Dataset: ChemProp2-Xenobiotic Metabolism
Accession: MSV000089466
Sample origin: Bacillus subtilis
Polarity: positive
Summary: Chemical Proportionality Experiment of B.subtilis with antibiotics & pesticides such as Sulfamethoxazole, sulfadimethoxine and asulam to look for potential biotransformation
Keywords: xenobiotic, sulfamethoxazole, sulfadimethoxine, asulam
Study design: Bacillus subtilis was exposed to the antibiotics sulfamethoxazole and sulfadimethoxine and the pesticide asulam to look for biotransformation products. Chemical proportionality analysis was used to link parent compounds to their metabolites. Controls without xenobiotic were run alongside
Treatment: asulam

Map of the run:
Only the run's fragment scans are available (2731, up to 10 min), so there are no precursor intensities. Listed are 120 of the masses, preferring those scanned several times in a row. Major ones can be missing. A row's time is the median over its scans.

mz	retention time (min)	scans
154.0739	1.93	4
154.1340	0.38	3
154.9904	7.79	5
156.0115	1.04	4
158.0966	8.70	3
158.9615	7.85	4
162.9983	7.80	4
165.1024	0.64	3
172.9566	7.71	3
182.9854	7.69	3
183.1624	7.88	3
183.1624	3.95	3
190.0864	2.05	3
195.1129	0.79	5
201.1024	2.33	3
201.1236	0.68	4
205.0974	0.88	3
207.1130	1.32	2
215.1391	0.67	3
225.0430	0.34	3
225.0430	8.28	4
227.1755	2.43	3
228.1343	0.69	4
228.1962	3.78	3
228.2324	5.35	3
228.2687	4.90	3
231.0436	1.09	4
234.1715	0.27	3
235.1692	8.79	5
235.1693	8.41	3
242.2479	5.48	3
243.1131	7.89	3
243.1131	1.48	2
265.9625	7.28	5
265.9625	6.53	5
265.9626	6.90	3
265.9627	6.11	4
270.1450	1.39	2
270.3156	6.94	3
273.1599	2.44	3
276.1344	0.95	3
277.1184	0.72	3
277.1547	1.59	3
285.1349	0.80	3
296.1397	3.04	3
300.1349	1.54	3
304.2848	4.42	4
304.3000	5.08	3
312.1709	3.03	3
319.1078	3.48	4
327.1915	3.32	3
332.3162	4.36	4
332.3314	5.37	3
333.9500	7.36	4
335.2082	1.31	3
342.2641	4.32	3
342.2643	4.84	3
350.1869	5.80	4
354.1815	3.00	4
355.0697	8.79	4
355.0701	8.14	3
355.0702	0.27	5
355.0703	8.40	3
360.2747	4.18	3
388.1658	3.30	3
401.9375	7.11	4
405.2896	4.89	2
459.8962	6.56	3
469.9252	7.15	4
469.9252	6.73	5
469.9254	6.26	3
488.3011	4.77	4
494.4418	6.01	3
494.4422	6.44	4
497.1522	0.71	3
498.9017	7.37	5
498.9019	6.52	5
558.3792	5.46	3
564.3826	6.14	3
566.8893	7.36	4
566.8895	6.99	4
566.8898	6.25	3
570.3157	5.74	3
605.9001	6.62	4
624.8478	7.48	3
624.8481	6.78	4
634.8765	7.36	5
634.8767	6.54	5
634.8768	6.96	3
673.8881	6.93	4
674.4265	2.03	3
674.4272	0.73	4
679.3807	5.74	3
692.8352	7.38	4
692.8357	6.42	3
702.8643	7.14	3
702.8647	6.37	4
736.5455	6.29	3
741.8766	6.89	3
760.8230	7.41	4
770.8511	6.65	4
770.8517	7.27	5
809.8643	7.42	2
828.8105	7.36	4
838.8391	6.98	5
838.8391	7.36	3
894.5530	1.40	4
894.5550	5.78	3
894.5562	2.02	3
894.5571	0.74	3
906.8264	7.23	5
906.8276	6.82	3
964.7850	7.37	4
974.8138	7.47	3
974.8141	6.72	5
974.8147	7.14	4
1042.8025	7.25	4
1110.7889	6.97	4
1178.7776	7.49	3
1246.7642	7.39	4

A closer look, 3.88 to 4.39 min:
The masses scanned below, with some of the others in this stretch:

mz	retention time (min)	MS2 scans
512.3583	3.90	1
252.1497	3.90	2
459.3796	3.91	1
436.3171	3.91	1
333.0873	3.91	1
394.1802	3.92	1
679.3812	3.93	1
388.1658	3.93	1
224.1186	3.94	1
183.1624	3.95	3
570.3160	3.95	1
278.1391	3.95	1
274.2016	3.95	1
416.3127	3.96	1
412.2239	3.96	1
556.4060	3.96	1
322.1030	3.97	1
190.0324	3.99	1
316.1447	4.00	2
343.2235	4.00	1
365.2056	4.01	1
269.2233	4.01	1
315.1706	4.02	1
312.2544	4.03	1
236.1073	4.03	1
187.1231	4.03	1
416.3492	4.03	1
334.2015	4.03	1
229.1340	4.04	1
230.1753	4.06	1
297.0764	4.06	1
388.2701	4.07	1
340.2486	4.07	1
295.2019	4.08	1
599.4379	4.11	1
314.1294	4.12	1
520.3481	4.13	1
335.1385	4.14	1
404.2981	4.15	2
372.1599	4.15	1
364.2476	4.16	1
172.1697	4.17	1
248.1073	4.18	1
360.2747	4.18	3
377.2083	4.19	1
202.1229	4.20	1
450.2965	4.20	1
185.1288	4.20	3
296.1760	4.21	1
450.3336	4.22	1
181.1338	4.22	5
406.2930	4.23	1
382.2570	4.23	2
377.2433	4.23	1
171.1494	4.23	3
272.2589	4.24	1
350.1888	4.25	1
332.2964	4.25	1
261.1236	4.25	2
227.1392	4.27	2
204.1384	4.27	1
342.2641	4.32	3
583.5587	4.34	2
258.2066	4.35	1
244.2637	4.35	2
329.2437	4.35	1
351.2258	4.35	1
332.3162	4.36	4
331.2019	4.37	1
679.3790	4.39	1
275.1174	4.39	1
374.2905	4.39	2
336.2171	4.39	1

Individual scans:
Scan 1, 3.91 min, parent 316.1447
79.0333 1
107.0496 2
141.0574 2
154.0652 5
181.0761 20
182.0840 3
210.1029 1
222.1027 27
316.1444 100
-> Ion C20H18N3O+, likely [M+H]+ of C20H17N3O; structure open.
Fragment ions: 107.0496 C7H7O+ | 154.0652 C11H8N+ (C9H10N2O lost) | 181.0761 C12H9N2+ (C8H9NO lost) | 182.0840 C12H10N2+• | 222.1027 C14H12N3+ (C6H6O lost) | 316.1444 precursor

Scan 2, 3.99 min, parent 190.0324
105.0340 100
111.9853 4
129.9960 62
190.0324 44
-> The ion is C10H8NOS+. Likely class: Organooxygen compounds.
Fragment ions: 105.0340 C7H5O+ (C3H3NS lost) | 111.9853 C4H2NOS+ (C6H6 lost) | 190.0324 precursor

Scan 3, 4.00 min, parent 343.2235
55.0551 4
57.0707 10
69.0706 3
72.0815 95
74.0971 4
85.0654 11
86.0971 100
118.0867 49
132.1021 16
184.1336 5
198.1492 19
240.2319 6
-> Ion C17H31N2O5+, likely [M+H]+ of C17H30N2O5; structure open.
Fragment ions: 57.0707 C4H9+ | 72.0815 C4H10N+ | 74.0971 C4H12N+ | 85.0654 C5H9O+ | 86.0971 C5H12N+ | 118.0867 C5H12NO2+ | 132.1021 C6H14NO2+ | 184.1336 C10H18NO2+ (C7H13NO3 lost) | 198.1492 C11H20NO2+ (C6H11NO3 lost) | 240.2319 C15H30NO+ (C2HNO4 lost)

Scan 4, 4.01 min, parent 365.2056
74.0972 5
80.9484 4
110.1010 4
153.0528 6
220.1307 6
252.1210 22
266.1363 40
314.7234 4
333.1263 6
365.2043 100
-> Appears at about the same time as scan 3, and together they fit one molecule, C17H30N2O5, as [M+H]+ there and [M+Na]+ here. That would make the ion C17H30N2NaO5+.
Structure candidates for C17H30N2O5 [M+Na]+, most likely first: CC(C)CC(=O)C(=O)NC(CC(C)C)C(=O)NC(C(=O)O)C(C)C (in silico), p=0.10 | CCC(C)C(NC(=O)C(=O)CC(C)C)C(=O)NC(C(=O)O)C(C)C (in silico), p=0.06 | something else, p=0.84
Fragment ions: 74.0972 C4H12N+ | 153.0528 C6H10NaO3+ | 220.1307 C11H19NNaO2+ (C6H11NO3 lost) | 252.1210 C11H19NNaO4+ (C6H11NO lost) | 266.1363 C12H21NNaO4+ (C5H9NO lost) | 365.2043 precursor

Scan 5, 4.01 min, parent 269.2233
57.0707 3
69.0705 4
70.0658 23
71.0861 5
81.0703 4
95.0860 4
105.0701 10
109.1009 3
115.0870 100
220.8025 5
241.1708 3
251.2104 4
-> Ion formula probably C15H29N2O2+.
Fragment ions: 70.0658 C4H8N+ (C11H21NO2 lost) | 71.0861 C5H11+ (C10H18N2O2 lost) | 81.0703 C6H9+ (C9H20N2O2 lost) | 95.0860 C7H11+ (C8H18N2O2 lost) | 105.0701 C8H9+ | 115.0870 C5H11N2O+ (C10H18O lost)

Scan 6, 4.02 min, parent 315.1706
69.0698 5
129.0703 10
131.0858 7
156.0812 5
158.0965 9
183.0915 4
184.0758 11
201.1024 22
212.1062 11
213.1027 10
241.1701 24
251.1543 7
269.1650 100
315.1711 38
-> Ion C18H23N2O3+, likely [M+H]+ of C18H22N2O3; structure open.
Fragment ions: 69.0698 C5H9+ | 129.0703 C10H9+ (C8H14N2O3 lost) | 131.0858 C10H11+ (C8H12N2O3 lost) | 156.0812 C11H10N+ (C7H13NO3 lost) | 158.0965 C11H12N+ (C7H11NO3 lost) | 183.0915 C12H11N2+ (C6H12O3 lost) | 184.0758 C12H10NO+ (C6H13NO2 lost) | 201.1024 C12H13N2O+ (C6H10O2 lost) | 213.1027 C13H13N2O+ (C5H10O2 lost) | 241.1701 C16H21N2+ (C2H2O3 lost) | 251.1543 C17H19N2+ (CH2O2 + H2O lost) | 269.1650 C17H21N2O+ (CH2O2 lost) | 315.1711 precursor

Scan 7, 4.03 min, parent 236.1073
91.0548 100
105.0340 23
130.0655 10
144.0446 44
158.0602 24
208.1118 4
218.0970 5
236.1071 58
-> Ion C16H14NO+, likely [M+H]+ of C16H13NO; structure open.
Structure candidates for C16H13NO [M+H]+, most likely first: 1-(1H-indol-3-yl)-2-phenylethanone, O=C(Cc1ccccc1)c1c[nH]c2ccccc12, p=0.19 | something else, p=0.81
Fragment ions: 91.0548 C7H7+ (C9H7NO lost) | 105.0340 C7H5O+ (C9H9N lost) | 130.0655 C9H8N+ (C7H6O lost) | 144.0446 C9H6NO+ (C7H8 lost) | 158.0602 C10H8NO+ (C6H6 lost) | 218.0970 C16H12N+ (H2O lost) | 236.1071 precursor

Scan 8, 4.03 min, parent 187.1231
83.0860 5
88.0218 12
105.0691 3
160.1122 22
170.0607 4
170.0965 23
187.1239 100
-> The ion is C12H15N2+.
Fragment ions: 83.0860 C6H11+ (C6H4N2 lost) | 160.1122 C11H14N+ (HCN lost) | 170.0965 C12H12N+ (NH3 lost) | 187.1239 precursor

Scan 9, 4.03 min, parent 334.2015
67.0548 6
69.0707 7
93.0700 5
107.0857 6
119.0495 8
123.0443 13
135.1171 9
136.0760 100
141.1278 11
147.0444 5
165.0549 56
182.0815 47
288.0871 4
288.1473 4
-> Ion C19H28NO4+, likely [M+H]+ of C19H27NO4; structure open.
Fragment ions: 67.0548 C5H7+ | 69.0707 C5H9+ | 93.0700 C7H9+ | 107.0857 C8H11+ | 119.0495 C8H7O+ | 123.0443 C7H7O2+ | 135.1171 C10H15+ (C9H13NO4 lost) | 136.0760 C8H10NO+ (C11H18O3 lost) | 141.1278 C9H17O+ (C10H11NO3 lost) | 147.0444 C9H7O2+ (C10H21NO2 lost) | 165.0549 C9H9O3+ (C10H19NO lost) | 182.0815 C9H12NO3+ (C10H16O lost)

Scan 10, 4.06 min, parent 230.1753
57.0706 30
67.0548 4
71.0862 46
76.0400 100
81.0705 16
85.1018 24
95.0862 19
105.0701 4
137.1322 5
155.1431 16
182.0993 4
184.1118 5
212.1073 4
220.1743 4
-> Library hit: Gly-C10:0; C12H23NO3; [M+H]+; CCCCCCCCCC(=O)NCC(=O)O.
Fragment ions: 57.0706 C4H9+ (piece *CCCC) | 67.0548 C5H7+ (C7H17NO3 lost) | 71.0862 C5H11+ (piece *CCCCC) | 76.0400 C2H6NO2+ (C10H18O lost) | 81.0705 C6H9+ (C6H15NO3 lost) | 85.1018 C6H13+ (piece *CCCCCC) | 95.0862 C7H11+ (C5H13NO3 lost) | 137.1322 C10H17+ (C2H7NO3 lost) | 155.1431 C10H19O+ (piece *C(=O)CCCCCCCCC)

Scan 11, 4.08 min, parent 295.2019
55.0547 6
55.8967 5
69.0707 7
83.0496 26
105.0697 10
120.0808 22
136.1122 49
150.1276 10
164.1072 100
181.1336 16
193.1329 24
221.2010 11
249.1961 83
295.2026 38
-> Ion C16H27N2O3+, likely [M+H]+ of C16H26N2O3; structure open.
Fragment ions: 55.0547 C4H7+ | 69.0707 C5H9+ | 83.0496 C5H7O+ | 105.0697 C8H9+ (C8H18N2O3 lost) | 120.0808 C8H10N+ (C8H17NO3 lost) | 136.1122 C9H14N+ (C7H13NO3 lost) | 150.1276 C10H16N+ (C6H11NO3 lost) | 164.1072 C10H14NO+ (C6H13NO2 lost) | 181.1336 C10H17N2O+ (C6H10O2 lost) | 221.2010 C14H25N2+ (C2H2O3 lost) | 249.1961 C15H25N2O+ (CH2O2 lost) | 295.2026 precursor

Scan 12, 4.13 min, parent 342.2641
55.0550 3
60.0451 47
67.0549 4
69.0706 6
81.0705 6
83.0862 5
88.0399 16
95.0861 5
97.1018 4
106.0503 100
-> The ion is C19H36NO4+. Likely class: Carboxylic acids and derivatives.
Fragment ions: 60.0451 C2H6NO+ | 69.0706 C5H9+ | 81.0705 C6H9+ | 83.0862 C6H11+ | 88.0399 C3H6NO2+ | 95.0861 C7H11+ | 106.0503 C3H8NO3+

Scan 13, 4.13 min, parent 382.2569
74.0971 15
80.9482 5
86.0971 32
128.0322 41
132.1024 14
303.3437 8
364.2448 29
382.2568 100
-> Ion C19H37NNaO5+, likely [M+Na]+ of C19H37NO5; structure open.
Structure candidates for C19H37NO5 [M+Na]+, most likely first: 3-hydroxyhexadecanoyl serine, CCCCCCCCCCCCCC(O)CC(=O)NC(CO)C(=O)O (in silico), p=0.15 | CCCCCCCCCCCCCCC(O)C(=O)NC(CO)C(=O)O (in silico), p=0.04 | something else, p=0.81
Fragment ions: 74.0971 C4H12N+ | 86.0971 C5H12N+ | 128.0322 C3H7NNaO3+ | 132.1024 C6H14NO2+ | 382.2568 precursor

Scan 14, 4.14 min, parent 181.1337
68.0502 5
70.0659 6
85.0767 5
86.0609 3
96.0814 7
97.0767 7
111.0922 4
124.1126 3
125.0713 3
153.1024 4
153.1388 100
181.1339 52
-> The ion is C10H17N2O+. Likely class: Carboxylic acids and derivatives.
Fragment ions: 68.0502 C4H6N+ (C6H11NO lost) | 70.0659 C4H8N+ (C6H9NO lost) | 85.0767 C4H9N2+ (C6H8O lost) | 96.0814 C6H10N+ (C4H7NO lost) | 97.0767 C5H9N2+ (C5H8O lost) | 111.0922 C6H11N2+ (C4H6O lost) | 153.1024 C8H13N2O+ (C2H4 lost) | 153.1388 C9H17N2+ (CO lost) | 181.1339 precursor

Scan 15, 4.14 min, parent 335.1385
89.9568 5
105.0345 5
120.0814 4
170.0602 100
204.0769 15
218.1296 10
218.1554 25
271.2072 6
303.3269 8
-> Unknown.

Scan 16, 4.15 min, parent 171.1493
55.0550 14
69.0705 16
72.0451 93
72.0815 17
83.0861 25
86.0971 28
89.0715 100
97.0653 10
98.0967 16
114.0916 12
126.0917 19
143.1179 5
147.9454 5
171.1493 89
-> Ion C9H19N2O+, likely [M+H]+ of C9H18N2O; structure open.
Structure candidates for C9H18N2O [M+H]+, most likely first: 3-Cyclohexyl-1,1-dimethylurea, CN(C)C(=O)NC1CCCCC1, p=0.23 | something else, p=0.77
Fragment ions: 55.0550 C4H7+ (C5H12N2O lost) | 69.0705 C5H9+ (C4H10N2O lost) | 72.0451 C3H6NO+ (C6H13N lost) | 72.0815 C4H10N+ (C5H9NO lost) | 83.0861 C6H11+ (C3H8N2O lost) | 86.0971 C5H12N+ (C4H7NO lost) | 89.0715 C3H9N2O+ (C6H10 lost) | 97.0653 C6H9O+ (C3H10N2 lost) | 98.0967 C6H12N+ (C3H7NO lost) | 114.0916 C6H12NO+ (C3H7N lost) | 126.0917 C7H12NO+ (C2H7N lost) | 143.1179 C7H15N2O+ (C2H4 lost) | 171.1493 precursor

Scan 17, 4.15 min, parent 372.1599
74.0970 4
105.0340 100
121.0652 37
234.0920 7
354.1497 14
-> Ion C24H22NO3+, likely [M+H]+ of C24H21NO3; structure open.
Structure candidates for C24H21NO3 [M+H]+, most likely first: 3-hydroxy-3-phenacyl-1-(2-phenylethyl)indol-2-one, O=C(CC1(O)C(=O)N(CCc2ccccc2)c2ccccc21)c1ccccc1, p=0.19 | 3-hydroxy-1-[(4-methylphenyl)methyl]-3-phenacylindol-2-one, Cc1ccc(CN2C(=O)C(O)(CC(=O)c3ccccc3)c3ccccc32)cc1, p=0.04 | O=C(C(C=NCCc1ccc(O)cc1)=C(O)c1ccccc1)c1ccccc1, p=0.03 | something else, p=0.74
Fragment ions: 74.0970 C4H12N+ | 105.0340 C7H5O+ | 121.0652 C8H9O+ | 234.0920 C16H12NO+ (C8H10O2 lost) | 354.1497 C24H20NO2+ (H2O lost)

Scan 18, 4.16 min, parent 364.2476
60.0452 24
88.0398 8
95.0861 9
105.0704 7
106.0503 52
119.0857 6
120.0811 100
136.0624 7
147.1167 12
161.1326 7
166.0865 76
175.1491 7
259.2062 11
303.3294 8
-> Ion C21H34NO4+, likely [M+H]+ of C21H33NO4; structure open.
Structure candidates for C21H33NO4 [M+H]+, most likely first: 2-(12-hydroxydodecanoylamino)-3-phenylpropanoic acid, O=C(CCCCCCCCCCCO)NC(Cc1ccccc1)C(=O)O, p=0.08 | something else, p=0.92
Fragment ions: 60.0452 C2H6NO+ | 88.0398 C3H6NO2+ | 95.0861 C7H11+ | 105.0704 C8H9+ | 106.0503 C3H8NO3+ | 119.0857 C9H11+ | 120.0811 C8H10N+ | 147.1167 C11H15+ | 161.1326 C12H17+ | 166.0865 C9H12NO2+ (C12H22O2 lost) | 175.1491 C13H19+ (C8H15NO4 lost) | 259.2062 C18H27O+ (C3H7NO3 lost)

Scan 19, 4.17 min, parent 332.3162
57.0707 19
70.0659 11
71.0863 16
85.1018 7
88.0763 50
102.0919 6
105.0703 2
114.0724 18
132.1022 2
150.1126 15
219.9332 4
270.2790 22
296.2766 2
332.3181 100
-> Ion C19H42NO3+, likely [M+H]+ of C19H41NO3; structure open.
Structure candidates for C19H41NO3 [M+H]+, most likely first: CCCCCCCCCCCCCN(CCO)CCOCCO (in silico), p=0.18 | something else, p=0.82
Fragment ions: 57.0707 C4H9+ | 70.0659 C4H8N+ | 71.0863 C5H11+ | 85.1018 C6H13+ | 88.0763 C4H10NO+ | 102.0919 C5H12NO+ | 132.1022 C6H14NO2+ | 150.1126 C6H16NO3+ (C13H26 lost) | 270.2790 C17H36NO+ (C2H6O2 lost) | 332.3181 precursor

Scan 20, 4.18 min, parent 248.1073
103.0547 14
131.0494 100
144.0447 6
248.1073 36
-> The ion is C17H14NO+.
Fragment ions: 103.0547 C8H7+ (C9H7NO lost) | 131.0494 C9H7O+ (C8H7N lost) | 144.0447 C9H6NO+ (C8H8 lost) | 248.1073 precursor

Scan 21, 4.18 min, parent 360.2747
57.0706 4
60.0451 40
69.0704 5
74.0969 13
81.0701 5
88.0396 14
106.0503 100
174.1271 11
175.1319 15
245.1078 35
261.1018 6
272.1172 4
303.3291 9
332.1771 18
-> Comes out with scan 13, and the two masses fit one molecule, C19H37NO5, as [M+Na]+ there and [M+H]+ here. The ion is then C19H38NO5+.
Fragment ions: 57.0706 C4H9+ | 60.0451 C2H6NO+ | 69.0704 C5H9+ | 74.0969 C4H12N+ | 81.0701 C6H9+ | 88.0396 C3H6NO2+ | 106.0503 C3H8NO3+

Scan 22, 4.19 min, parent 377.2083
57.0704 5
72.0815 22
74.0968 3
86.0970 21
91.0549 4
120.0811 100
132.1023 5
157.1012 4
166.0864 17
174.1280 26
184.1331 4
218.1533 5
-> Ion C20H29N2O5+, likely [M+H]+ of C20H28N2O5; structure open. Likely class: Carboxylic acids and derivatives.
Fragment ions: 57.0704 C4H9+ | 72.0815 C4H10N+ | 86.0970 C5H12N+ | 91.0549 C7H7+ | 120.0811 C8H10N+ | 132.1023 C6H14NO2+ | 157.1012 C12H13+ | 166.0864 C9H12NO2+ | 174.1280 C12H16N+

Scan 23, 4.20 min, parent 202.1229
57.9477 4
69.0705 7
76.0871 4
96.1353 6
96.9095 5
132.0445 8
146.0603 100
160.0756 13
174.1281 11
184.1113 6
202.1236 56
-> The ion is C13H16NO+. Likely class: Indoles and derivatives.
Fragment ions: 69.0705 C5H9+ (C8H7NO lost) | 132.0445 C8H6NO+ (C5H10 lost) | 146.0603 C9H8NO+ (C4H8 lost) | 160.0756 C10H10NO+ (C3H6 lost) | 174.1281 C12H16N+ (CO lost) | 202.1236 precursor

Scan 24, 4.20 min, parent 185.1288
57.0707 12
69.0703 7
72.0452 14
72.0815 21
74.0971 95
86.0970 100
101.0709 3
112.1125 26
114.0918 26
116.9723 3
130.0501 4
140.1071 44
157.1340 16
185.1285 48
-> The ion is C9H17N2O2+.
Structure candidates for C9H16N2O2 [M+H]+, most likely first: 3-methyl-6-(2-methylpropyl)piperazine-2,5-dione, CC(C)CC1NC(=O)C(C)NC1=O, p=0.16 | 3-[(2S)-Butan-2-yl]-6-methylpiperazine-2,5-dione, CCC(C)C1NC(=O)C(C)NC1=O, p=0.08 | something else, p=0.76
Fragment ions: 57.0707 C4H9+ (C5H8N2O2 lost) | 69.0703 C5H9+ (C4H8N2O2 lost) | 72.0452 C3H6NO+ (C6H11NO lost) | 72.0815 C4H10N+ (C5H7NO2 lost) | 74.0971 C4H12N+ (C5H5NO2 lost) | 86.0970 C5H12N+ (C4H5NO2 lost) | 112.1125 C7H14N+ (C2H3NO2 lost) | 114.0918 C6H12NO+ (C3H5NO lost) | 140.1071 C8H14NO+ (CH3NO lost) | 157.1340 C8H17N2O+ (CO lost) | 185.1285 precursor

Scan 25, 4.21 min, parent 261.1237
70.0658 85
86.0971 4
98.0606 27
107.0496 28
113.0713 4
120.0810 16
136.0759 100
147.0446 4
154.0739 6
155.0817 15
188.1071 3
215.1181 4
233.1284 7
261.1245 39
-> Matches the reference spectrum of cyclo(tyrosyl-prolyl). Formula C14H16N2O3, ion [M+H]+, structure O=C1C(Cc2ccc(O)cc2)N=C(O)C2CCCN12.
Fragment ions: 70.0658 C4H8N+ pyrrolinium (proline/pyrrolidine immonium) | 98.0606 C5H8NO+ (C9H9NO2 lost) | 107.0496 C7H7O+ hydroxybenzyl | 113.0713 C5H9N2O+ (C9H8O2 lost) | 136.0759 C8H10NO+ tyrosine immonium | 147.0446 C9H7O2+ (C5H10N2O lost) | 155.0817 C7H11N2O2+ (piece *C1N=C(O)C2CCCN2C1=O) | 188.1071 C12H14NO+ (C2H3NO2 lost) | 233.1284 C13H17N2O2+ (CO lost) | 261.1245 precursor

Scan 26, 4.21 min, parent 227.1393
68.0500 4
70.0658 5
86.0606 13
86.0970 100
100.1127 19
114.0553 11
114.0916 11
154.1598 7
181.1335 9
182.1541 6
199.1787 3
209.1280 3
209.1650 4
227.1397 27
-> Ion C11H19N2O3+, likely [M+H]+ of C11H18N2O3; structure open.
Structure candidates for C11H18N2O3 [M+H]+, most likely first: cyclo(L-Leu-L-4-Hyp), CC(C)CC1NC(=O)C2CC(O)CN2C1=O, p=0.15 | CC(C)CC1NC(=O)C2C(O)CCN2C1=O, p=0.11 | CCC(C)C1NC(=O)C2CC(O)CN2C1=O, p=0.06 | CCC(C)C1NC(=O)C2C(O)CCN2C1=O, p=0.04 | CC(C)CC1N=C(O)C2CCC(O)N2C1=O, p=0.03 | something else, p=0.61
Fragment ions: 70.0658 C4H8N+ (C7H11NO3 lost) | 86.0606 C4H8NO+ (C7H11NO2 lost) | 86.0970 C5H12N+ (C6H7NO3 lost) | 100.1127 C6H14N+ (C5H5NO3 lost) | 114.0553 C5H8NO2+ (C6H11NO lost) | 114.0916 C6H12NO+ (C5H7NO2 lost) | 181.1335 C10H17N2O+ (CH2O2 lost) | 227.1397 precursor

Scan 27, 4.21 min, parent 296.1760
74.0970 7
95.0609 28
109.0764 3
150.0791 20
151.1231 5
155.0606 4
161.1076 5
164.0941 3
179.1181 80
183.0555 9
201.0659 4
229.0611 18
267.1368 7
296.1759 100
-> Ion C18H22N3O+, likely [M+H]+ of C18H21N3O; structure open.
Structure candidates for C18H21N3O [M+H]+, most likely first: CCC(C)c1nc(C)c(Cc2c[nH]c3ccccc23)[nH]c1=O (in silico), p=0.13 | something else, p=0.87
Fragment ions: 74.0970 C4H12N+ | 95.0609 C5H7N2+ | 150.0791 C8H10N2O+• | 151.1231 C9H15N2+ (C9H7NO lost) | 155.0606 C10H7N2+ (C8H15NO lost) | 161.1076 C10H13N2+ (C8H9NO lost) | 179.1181 C10H15N2O+ (C8H7N lost) | 183.0555 C11H7N2O+ (C7H15N lost) | 296.1759 precursor

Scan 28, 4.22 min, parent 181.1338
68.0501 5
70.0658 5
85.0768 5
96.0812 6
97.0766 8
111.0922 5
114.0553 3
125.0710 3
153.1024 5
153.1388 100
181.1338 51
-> The ion is C10H17N2O+.
Fragment ions: 68.0501 C4H6N+ (C6H11NO lost) | 70.0658 C4H8N+ (C6H9NO lost) | 85.0768 C4H9N2+ (C6H8O lost) | 96.0812 C6H10N+ (C4H7NO lost) | 97.0766 C5H9N2+ (C5H8O lost) | 111.0922 C6H11N2+ (C4H6O lost) | 153.1024 C8H13N2O+ (C2H4 lost) | 153.1388 C9H17N2+ (CO lost) | 181.1338 precursor

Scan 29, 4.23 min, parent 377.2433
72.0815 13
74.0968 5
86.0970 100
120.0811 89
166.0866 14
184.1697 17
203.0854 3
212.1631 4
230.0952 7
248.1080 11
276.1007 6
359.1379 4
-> Ion C21H33N2O4+, likely [M+H]+ of C21H32N2O4; structure open.
Fragment ions: 72.0815 C4H10N+ | 74.0968 C4H12N+ | 86.0970 C5H12N+ | 120.0811 C8H10N+ | 166.0866 C9H12NO2+ | 184.1697 C11H22NO+ (C10H11NO3 lost)

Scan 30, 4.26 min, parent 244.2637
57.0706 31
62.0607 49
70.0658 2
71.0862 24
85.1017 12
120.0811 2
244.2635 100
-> Ion C15H34NO+, likely [M+H]+ of C15H33NO; structure open.
Structure candidates for C15H33NO [M+H]+, most likely first: 2-(tridecan-2-ylamino)ethanol, CCCCCCCCCCCC(C)NCCO, p=0.16 | something else, p=0.84
Fragment ions: 57.0706 C4H9+ (C11H25NO lost) | 62.0607 C2H8NO+ (C13H26 lost) | 71.0862 C5H11+ (C10H23NO lost) | 85.1017 C6H13+ (C9H21NO lost) | 244.2635 precursor

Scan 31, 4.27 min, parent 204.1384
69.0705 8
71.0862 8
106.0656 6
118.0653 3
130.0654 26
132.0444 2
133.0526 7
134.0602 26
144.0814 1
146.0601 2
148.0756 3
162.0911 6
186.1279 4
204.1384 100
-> Ion C13H18NO+, likely [M+H]+ of C13H17NO; structure open. Likely class: Indoles and derivatives.
Structure candidates for C13H17NO [M+H]+, most likely first: 3-(3-methylbutyl)-1H-indol-5-ol, CC(C)CCc1c[nH]c2ccc(O)cc12, p=0.13 | CC(C)CCC1C(=O)Nc2ccccc21 (in silico), p=0.04 | CCC(C)CC1C(=O)Nc2ccccc21 (in silico), p=0.03 | something else, p=0.80
Fragment ions: 69.0705 C5H9+ (C8H9NO lost) | 71.0862 C5H11+ (C8H7NO lost) | 106.0656 C7H8N+ (C6H10O lost) | 118.0653 C8H8N+ (C5H10O lost) | 130.0654 C9H8N+ (C4H10O lost) | 132.0444 C8H6NO+ (C5H12 lost) | 133.0526 C8H7NO+• | 134.0602 C8H8NO+ (C5H10 lost) | 144.0814 C10H10N+ (C3H8O lost) | 146.0601 C9H8NO+ (C4H10 lost) | 148.0756 C9H10NO+ (C4H8 lost) | 162.0911 C10H12NO+ (C3H6 lost) | 186.1279 C13H16N+ (H2O lost) | 204.1384 precursor

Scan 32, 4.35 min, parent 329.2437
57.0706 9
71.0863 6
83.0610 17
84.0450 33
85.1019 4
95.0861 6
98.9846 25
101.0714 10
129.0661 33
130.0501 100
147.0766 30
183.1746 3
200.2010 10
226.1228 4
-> [M+H]+ of C17H32N2O4; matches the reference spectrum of CCCCCCCCCCCC(=O)NC(CCC(N)=O)C(=O)O. The spectrum does not place double bonds or branches.
Fragment ions: 57.0706 C4H9+ | 71.0863 C5H11+ | 83.0610 C4H7N2+ | 84.0450 C4H6NO+ | 85.1019 C6H13+ | 95.0861 C7H11+ | 101.0714 C4H9N2O+ | 129.0661 C5H9N2O2+ | 130.0501 C5H8NO3+ (C12H25NO lost) | 147.0766 C5H11N2O3+ (C12H22O lost) | 183.1746 C12H23O+ (C5H10N2O3 lost) | 200.2010 C12H26NO+ (C5H7NO3 lost)

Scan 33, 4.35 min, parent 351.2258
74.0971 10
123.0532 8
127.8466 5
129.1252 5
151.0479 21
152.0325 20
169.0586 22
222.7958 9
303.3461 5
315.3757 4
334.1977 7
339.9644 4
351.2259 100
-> Elutes with scan 32, and together they fit one molecule, C17H32N2O4, as [M+H]+ there and [M+Na]+ here. The ion is then C17H32N2NaO4+.
Structure candidates for C17H32N2O4 [M+Na]+, most likely first: 5-amino-2-(dodecanoylamino)-5-oxopentanoic acid, CCCCCCCCCCCC(=O)NC(CCC(N)=O)C(=O)O, p=0.17 | something else, p=0.83
Fragment ions: 74.0971 C4H12N+ | 123.0532 C4H8N2NaO+ | 151.0479 C5H8N2NaO2+ | 152.0325 C5H7NNaO3+ (C12H25NO lost) | 169.0586 C5H10N2NaO3+ (C12H22O lost) | 351.2259 precursor

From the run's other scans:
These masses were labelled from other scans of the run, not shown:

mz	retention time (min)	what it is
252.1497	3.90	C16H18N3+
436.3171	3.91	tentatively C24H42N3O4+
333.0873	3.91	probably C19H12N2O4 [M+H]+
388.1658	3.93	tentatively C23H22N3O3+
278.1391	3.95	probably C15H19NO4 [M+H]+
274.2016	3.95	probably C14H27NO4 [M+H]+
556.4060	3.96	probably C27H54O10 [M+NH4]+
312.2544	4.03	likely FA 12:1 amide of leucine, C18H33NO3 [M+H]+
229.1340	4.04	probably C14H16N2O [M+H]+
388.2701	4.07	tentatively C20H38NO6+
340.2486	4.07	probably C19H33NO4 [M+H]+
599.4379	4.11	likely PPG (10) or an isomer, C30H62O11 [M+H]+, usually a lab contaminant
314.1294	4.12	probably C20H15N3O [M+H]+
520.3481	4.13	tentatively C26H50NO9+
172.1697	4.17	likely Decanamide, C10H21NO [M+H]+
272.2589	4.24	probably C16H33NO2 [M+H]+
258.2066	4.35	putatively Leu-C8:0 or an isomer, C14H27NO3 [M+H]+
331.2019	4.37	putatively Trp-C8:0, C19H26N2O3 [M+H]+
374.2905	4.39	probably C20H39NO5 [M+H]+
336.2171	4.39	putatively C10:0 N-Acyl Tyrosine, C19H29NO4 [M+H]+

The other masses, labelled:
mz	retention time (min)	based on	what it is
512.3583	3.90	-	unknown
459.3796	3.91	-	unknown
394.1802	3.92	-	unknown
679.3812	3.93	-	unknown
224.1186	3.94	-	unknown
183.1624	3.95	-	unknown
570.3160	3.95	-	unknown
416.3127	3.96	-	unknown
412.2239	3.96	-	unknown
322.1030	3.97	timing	probably [M+2Na-H]+ of the molecule that gives 278.1391 (C15H19NO4)
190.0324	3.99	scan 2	C10H8NOS+
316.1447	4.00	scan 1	probably C20H17N3O [M+H]+
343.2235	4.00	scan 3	probably C17H30N2O5 [M+H]+
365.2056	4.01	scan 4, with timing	probably [M+Na]+ of the molecule that gives 343.2235 (C17H30N2O5)
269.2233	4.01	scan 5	tentatively C15H29N2O2+
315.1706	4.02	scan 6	probably C18H22N2O3 [M+H]+
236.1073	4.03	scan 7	probably C16H13NO [M+H]+
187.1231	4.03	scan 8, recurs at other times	C12H15N2+ (perhaps background, or a peak's tail)
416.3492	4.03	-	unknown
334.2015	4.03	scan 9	probably C19H27NO4 [M+H]+
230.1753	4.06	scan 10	putatively Gly-C10:0, C12H23NO3 [M+H]+
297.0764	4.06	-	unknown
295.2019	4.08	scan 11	probably C16H26N2O3 [M+H]+
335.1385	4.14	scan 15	unknown
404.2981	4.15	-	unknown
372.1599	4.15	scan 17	probably C24H21NO3 [M+H]+
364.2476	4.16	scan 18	probably C21H33NO4 [M+H]+
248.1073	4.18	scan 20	C17H14NO+
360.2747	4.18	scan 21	probably C19H37NO5 [M+H]+
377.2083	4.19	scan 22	probably C20H28N2O5 [M+H]+
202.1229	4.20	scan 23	C13H16NO+
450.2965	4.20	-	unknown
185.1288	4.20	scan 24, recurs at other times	C9H17N2O2+ (perhaps background, or a peak's tail)
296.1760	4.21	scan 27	probably C18H21N3O [M+H]+
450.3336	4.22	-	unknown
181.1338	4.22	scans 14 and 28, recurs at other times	C10H17N2O+ (perhaps background, or a peak's tail)
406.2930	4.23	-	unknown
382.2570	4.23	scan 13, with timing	probably [M+Na]+ of the molecule that gives 360.2747 (C19H37NO5)
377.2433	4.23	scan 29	probably C21H32N2O4 [M+H]+
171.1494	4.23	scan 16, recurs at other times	probably C9H18N2O [M+H]+ (perhaps background, or a peak's tail)
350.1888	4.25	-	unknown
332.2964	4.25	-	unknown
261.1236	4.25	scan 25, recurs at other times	putatively cyclo(tyrosyl-prolyl), C14H16N2O3 [M+H]+ (perhaps background, or a peak's tail)
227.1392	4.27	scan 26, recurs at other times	probably C11H18N2O3 [M+H]+ (perhaps background, or a peak's tail)
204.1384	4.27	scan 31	probably C13H17NO [M+H]+
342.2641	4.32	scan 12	C19H36NO4+
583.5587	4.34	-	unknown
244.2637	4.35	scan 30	probably C15H33NO [M+H]+
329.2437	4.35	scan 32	putatively CCCCCCCCCCCC(=O)NC(CCC(N)=O)C(=O)O or an isomer, C17H32N2O4 [M+H]+
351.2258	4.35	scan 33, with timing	probably [M+Na]+ of the molecule that gives 329.2437 (putatively CCCCCCCCCCCC(=O)NC(CCC(N)=O)C(=O)O or an isomer)
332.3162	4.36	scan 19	probably C19H41NO3 [M+H]+
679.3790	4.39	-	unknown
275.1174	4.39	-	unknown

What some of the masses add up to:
- At 3.95 min, 2 masses probably come from one molecule, C15H19NO4: 278.1391 [M+H]+ and 322.1030 [M+2Na-H]+.
- At 4.00 min, 2 masses probably come from one molecule, C17H30N2O5: 343.2235 [M+H]+ and 365.2056 [M+Na]+.
- At 4.18 min, 2 masses probably come from one molecule, C19H37NO5: 360.2747 [M+H]+ and 382.2570 [M+Na]+.
- At 4.35 min, 2 masses probably come from one molecule, putatively CCCCCCCCCCCC(=O)NC(CCC(N)=O)C(=O)O or an isomer (C17H32N2O4): 329.2437 [M+H]+ and 351.2258 [M+Na]+.